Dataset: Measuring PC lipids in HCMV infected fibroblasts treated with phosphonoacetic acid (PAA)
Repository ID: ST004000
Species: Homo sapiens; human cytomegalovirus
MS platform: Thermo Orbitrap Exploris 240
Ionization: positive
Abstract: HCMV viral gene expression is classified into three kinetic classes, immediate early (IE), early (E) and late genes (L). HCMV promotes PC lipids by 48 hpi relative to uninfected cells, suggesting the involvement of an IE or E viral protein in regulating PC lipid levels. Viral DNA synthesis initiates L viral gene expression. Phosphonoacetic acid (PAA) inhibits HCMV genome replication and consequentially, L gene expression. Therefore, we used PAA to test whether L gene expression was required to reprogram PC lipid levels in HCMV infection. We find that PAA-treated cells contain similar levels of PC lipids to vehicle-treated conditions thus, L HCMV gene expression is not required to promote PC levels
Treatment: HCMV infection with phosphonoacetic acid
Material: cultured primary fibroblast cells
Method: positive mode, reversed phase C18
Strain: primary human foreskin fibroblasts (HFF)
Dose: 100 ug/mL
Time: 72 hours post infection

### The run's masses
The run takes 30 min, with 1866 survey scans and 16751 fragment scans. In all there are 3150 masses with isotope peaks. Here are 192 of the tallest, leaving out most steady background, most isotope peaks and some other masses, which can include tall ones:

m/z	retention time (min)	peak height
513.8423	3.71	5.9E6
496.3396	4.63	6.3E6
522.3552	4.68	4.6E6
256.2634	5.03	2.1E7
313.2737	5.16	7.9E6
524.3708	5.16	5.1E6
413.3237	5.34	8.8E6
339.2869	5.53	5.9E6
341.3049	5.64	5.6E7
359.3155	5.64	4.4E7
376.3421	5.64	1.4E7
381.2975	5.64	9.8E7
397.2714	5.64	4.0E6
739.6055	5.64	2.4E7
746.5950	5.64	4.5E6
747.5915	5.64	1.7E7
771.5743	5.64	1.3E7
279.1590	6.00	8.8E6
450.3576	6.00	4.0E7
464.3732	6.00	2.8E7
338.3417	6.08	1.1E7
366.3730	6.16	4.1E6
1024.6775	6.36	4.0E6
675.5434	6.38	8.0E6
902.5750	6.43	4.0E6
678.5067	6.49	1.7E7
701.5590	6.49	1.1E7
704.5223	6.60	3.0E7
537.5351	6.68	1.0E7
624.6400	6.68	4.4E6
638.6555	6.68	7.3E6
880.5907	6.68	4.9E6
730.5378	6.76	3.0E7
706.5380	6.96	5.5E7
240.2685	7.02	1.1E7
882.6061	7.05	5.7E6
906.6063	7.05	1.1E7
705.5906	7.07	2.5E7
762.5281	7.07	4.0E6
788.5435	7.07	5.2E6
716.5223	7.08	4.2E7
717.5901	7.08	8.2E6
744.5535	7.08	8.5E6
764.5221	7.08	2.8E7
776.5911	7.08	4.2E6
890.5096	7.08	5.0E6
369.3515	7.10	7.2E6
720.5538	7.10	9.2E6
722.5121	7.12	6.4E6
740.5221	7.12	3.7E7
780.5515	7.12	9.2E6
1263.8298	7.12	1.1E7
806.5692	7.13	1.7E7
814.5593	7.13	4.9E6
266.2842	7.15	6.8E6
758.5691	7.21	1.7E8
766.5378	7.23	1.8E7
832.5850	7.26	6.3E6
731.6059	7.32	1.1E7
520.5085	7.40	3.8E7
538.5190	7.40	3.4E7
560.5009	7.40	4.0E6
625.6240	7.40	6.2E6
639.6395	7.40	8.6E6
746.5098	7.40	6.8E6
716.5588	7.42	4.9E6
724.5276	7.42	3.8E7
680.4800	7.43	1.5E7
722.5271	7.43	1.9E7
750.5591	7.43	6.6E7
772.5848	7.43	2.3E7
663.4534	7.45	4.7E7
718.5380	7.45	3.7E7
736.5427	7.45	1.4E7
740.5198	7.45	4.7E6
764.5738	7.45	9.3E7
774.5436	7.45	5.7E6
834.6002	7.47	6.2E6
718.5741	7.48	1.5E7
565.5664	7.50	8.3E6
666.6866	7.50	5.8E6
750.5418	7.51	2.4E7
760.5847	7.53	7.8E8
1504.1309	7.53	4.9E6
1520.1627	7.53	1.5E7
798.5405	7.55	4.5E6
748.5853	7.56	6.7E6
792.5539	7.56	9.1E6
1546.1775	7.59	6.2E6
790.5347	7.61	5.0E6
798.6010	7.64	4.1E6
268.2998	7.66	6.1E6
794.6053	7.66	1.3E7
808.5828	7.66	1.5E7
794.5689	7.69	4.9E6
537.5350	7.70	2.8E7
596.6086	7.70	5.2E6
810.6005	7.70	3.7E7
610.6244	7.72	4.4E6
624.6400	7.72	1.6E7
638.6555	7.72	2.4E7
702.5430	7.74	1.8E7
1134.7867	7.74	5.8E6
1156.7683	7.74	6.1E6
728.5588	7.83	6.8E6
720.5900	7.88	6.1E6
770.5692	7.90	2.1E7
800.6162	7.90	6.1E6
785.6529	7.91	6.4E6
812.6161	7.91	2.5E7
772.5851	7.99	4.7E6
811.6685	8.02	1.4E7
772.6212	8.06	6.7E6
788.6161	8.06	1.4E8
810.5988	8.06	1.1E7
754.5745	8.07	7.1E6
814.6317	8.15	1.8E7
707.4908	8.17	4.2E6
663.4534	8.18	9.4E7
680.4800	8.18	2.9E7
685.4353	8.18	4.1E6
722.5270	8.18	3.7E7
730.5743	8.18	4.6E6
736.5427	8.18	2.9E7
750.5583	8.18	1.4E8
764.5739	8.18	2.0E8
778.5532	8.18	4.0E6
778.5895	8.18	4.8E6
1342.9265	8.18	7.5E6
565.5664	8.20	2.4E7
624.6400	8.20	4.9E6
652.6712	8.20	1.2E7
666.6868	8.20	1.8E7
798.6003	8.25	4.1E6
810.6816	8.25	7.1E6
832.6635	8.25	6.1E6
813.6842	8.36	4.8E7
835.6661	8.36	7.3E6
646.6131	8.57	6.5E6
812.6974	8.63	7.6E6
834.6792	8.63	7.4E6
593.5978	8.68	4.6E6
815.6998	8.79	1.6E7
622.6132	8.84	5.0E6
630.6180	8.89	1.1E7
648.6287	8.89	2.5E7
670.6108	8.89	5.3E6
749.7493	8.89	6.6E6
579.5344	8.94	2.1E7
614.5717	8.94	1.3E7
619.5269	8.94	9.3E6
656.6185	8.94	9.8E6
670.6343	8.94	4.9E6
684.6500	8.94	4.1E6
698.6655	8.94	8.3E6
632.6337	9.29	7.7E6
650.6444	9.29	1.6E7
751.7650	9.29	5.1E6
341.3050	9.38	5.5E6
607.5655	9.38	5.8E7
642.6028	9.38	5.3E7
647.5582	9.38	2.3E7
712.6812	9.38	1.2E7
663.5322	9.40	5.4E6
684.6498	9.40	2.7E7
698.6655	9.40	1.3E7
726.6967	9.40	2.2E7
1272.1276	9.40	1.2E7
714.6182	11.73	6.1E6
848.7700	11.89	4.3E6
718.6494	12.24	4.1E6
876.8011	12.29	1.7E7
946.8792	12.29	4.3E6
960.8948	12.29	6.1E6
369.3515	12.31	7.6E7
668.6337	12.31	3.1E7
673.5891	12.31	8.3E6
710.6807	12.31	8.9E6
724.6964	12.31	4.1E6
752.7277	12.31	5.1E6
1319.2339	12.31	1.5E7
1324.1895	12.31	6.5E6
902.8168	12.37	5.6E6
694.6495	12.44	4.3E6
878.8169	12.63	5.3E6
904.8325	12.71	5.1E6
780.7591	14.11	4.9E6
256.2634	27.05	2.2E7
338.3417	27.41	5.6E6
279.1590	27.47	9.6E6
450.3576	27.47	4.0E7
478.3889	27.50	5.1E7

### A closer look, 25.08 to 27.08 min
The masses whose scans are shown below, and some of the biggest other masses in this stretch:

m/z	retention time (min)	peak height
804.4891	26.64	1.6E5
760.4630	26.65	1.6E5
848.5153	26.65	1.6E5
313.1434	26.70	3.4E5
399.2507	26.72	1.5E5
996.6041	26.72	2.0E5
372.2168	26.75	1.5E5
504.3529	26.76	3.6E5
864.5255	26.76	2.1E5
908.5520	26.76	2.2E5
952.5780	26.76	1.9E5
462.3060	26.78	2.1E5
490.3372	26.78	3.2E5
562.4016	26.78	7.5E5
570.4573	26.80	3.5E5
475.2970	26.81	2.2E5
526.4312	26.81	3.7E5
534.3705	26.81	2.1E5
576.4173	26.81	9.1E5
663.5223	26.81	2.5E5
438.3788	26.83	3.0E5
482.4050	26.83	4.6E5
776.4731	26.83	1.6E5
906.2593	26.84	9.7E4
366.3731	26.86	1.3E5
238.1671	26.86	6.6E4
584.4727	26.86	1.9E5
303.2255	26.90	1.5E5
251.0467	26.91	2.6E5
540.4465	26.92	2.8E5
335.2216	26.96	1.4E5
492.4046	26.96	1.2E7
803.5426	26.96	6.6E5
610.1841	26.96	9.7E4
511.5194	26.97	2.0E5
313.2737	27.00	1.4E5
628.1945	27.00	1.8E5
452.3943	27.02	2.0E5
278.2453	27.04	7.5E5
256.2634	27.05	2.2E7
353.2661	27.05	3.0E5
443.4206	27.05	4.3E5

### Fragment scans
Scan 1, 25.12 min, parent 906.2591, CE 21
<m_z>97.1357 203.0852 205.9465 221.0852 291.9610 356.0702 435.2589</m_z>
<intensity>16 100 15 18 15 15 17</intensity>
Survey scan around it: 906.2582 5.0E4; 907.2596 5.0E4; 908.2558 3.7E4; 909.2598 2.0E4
Reads as siloxane background ion. This scan alone may not settle the call. Estimated probability 0.93.

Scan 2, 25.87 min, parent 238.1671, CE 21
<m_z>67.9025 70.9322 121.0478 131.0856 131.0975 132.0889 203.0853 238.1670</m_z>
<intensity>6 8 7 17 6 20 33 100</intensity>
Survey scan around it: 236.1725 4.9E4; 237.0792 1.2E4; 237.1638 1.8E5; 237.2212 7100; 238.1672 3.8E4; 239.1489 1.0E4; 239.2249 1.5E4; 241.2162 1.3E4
Composition C18H21+; not identified further. What was isolated is the M+1 isotope of that ion.

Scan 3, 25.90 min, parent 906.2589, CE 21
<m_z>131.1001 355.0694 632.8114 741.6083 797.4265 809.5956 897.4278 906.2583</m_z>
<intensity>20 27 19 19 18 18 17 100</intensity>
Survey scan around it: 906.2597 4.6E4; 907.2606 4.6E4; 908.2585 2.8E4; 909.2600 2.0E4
Reads as siloxane background ion. This scan alone may not settle the call. Estimated probability 0.93.

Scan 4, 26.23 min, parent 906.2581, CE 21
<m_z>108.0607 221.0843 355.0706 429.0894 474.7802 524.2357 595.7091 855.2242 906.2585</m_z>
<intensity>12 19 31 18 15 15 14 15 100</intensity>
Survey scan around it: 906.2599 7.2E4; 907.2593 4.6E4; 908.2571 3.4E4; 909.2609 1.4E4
Reads as siloxane background ion. This scan alone may not settle the call. Estimated probability 0.93.

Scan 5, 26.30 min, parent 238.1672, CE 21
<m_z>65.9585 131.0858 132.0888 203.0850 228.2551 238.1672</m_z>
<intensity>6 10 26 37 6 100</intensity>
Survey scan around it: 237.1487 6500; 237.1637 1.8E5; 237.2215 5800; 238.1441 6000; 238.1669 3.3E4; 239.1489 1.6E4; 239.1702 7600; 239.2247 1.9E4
Composition C18H21+; not identified further. What was isolated is the M+1 isotope of that ion.

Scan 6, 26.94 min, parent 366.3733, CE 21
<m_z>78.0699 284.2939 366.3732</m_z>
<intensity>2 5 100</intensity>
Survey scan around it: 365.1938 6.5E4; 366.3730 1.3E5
Ion formula probably C24H48NO+. This scan alone may not settle the call. Estimated probability 0.84.
Annotated peaks: 366.3732 precursor; 284.2939 C18H38NO+ (loss of C6H10)

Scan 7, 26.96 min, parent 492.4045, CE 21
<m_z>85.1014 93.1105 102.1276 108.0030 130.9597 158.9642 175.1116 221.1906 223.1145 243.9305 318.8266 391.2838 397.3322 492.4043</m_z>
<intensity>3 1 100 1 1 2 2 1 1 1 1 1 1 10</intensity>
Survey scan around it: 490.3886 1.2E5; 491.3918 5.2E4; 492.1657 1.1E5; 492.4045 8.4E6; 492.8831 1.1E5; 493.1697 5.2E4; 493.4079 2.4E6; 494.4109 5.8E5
[M+H]+ of C30H53NO4; best candidate, uncertain: CCCCCCNC(=O)CCC(C)C1CCC2C3C(O)CC4CC(O)CCC4(C)C3CC(O)C12C. Estimated probability 0.51.
Annotated peaks: 492.4043 precursor; 102.1276 C6H16N+
Chance of each structure for C30H53NO4 [M+H]+: CCCCCCNC(=O)CCC(C)C1CCC2C3C(O)CC4CC(O)CCC4(C)C3CC(O)C12C: 0.51; CCCCCCNC(=O)CCC(C)C1CCC2C3C(O)C(O)C4CC(O)CCC4(C)C3CCC12C (in silico): 0.04; not listed: 0.45

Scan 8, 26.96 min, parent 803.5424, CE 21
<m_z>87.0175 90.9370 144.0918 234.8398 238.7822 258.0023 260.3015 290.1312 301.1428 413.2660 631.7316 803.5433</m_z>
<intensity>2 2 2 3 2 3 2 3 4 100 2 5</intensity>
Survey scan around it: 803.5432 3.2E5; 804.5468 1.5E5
Ion formula probably C48H76NaO8+. Estimated probability 0.73.
Annotated peaks: 803.5433 precursor; 413.2660 C24H38NaO4+

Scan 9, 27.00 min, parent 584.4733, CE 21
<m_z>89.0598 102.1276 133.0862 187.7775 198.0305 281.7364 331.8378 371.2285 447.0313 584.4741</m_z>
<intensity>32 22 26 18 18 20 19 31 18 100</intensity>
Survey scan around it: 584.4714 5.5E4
Ion formula probably C30H66NO9+. Estimated probability 0.63.
Annotated peaks: 584.4741 precursor; 371.2285 C16H35O9+; 133.0862 C6H13O3+; 89.0598 C4H9O2+

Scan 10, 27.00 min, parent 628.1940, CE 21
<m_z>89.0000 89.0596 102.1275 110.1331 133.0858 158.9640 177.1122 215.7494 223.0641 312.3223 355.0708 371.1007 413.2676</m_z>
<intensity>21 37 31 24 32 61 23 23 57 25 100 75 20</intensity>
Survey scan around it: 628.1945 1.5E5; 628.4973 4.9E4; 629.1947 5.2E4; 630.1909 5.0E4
Reads as siloxane background ion. Estimated probability 0.95.

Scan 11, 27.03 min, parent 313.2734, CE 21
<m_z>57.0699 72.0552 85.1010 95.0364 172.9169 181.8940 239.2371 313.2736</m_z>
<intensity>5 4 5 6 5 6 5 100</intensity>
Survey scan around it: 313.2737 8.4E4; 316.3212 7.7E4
Composition C19H37O3+; not identified further. This scan alone may not settle the call.

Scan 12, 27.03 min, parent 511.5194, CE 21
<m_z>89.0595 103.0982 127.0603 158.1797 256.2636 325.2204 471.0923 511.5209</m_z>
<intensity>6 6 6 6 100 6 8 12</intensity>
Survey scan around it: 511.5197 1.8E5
Ion formula probably C32H67N2O2+. Estimated probability 0.68.
Annotated peaks: 511.5209 precursor; 256.2636 C16H34NO+

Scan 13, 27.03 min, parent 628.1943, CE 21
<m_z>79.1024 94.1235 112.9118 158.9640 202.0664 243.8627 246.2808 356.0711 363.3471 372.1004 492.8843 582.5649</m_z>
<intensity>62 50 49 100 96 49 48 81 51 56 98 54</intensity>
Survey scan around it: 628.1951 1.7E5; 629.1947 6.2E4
Reads as siloxane background ion. This scan alone may not settle the call. Estimated probability 0.93.

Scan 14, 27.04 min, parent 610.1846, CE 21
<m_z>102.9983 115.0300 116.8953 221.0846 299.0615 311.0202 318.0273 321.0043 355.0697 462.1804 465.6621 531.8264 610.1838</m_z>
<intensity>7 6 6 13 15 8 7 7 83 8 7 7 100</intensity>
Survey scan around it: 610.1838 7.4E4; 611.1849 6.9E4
Reads as siloxane background ion. This scan alone may not settle the call. Estimated probability 0.93.

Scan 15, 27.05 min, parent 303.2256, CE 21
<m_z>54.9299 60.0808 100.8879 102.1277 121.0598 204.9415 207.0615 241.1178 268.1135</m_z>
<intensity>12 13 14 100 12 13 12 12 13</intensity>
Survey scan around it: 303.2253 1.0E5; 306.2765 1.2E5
Unassigned.

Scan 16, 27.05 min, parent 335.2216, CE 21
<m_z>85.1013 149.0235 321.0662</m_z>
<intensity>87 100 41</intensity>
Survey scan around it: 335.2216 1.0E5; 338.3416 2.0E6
Tentatively Dihexyl phthalate, CCCCCCOC(=O)c1ccccc1C(=O)OCCCCCC or a related isomer (C20H30O4, [M+H]+). Estimated probability 0.52.
Annotated peaks: 149.0235 C8H5O3+ (loss of C12H26O); 85.1013 C6H13+
Chance of each structure for C20H30O4 [M+H]+: Dihexyl phthalate, CCCCCCOC(=O)c1ccccc1C(=O)OCCCCCC: 0.36; not listed: 0.64

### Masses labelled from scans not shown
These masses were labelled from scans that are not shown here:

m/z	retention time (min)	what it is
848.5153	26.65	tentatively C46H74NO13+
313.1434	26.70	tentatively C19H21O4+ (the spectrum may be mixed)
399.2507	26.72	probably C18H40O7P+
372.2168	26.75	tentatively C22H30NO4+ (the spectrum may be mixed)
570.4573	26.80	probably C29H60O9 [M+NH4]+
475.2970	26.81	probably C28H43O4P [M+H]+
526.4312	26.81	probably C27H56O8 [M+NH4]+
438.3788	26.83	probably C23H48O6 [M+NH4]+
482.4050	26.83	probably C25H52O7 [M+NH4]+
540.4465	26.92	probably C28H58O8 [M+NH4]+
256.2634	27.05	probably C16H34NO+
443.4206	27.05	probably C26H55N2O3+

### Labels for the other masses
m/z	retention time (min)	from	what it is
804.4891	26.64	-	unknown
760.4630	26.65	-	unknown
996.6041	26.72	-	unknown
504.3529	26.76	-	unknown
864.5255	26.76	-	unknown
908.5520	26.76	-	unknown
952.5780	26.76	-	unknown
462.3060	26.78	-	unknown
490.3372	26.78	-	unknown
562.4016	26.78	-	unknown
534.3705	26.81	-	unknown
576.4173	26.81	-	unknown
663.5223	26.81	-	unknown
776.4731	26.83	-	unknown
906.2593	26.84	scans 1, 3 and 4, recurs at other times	probably a siloxane background ion (perhaps background, or a peak's tail)
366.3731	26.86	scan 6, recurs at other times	tentatively C24H48NO+ (perhaps background, or a peak's tail)
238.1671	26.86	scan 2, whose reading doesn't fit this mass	unknown
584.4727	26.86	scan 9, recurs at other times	tentatively C30H66NO9+ (perhaps background, or a peak's tail)
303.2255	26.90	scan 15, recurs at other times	unknown (perhaps background, or a peak's tail)
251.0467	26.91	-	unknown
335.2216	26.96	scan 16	tentatively Dihexyl phthalate or an isomer, C20H30O4 [M+H]+, usually a lab contaminant
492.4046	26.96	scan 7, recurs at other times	tentatively CCCCCCNC(=O)CCC(C)C1CCC2C3C(O)CC4CC(O)CCC4(C)C3CC(O)C12C, C30H53NO4 [M+H]+ (perhaps background, or a peak's tail)
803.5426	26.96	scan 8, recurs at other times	tentatively C48H76NaO8+ (perhaps background, or a peak's tail)
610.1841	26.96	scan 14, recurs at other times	probably a siloxane background ion (perhaps background, or a peak's tail)
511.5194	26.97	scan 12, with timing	probably [2M+H]+ of the molecule that gives 256.2634 (C16H33NO)
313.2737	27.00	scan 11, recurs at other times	probably C19H37O3+ (perhaps background, or a peak's tail)
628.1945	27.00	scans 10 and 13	probably a siloxane background ion
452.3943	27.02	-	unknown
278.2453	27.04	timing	probably [M+Na]+ of the molecule that gives 256.2634 (C16H33NO)
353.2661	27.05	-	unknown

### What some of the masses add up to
- At 27.05 min, 3 masses probably come from one molecule, C16H33NO: 256.2634 [M+H]+, 278.2453 [M+Na]+ and 511.5194 [2M+H]+.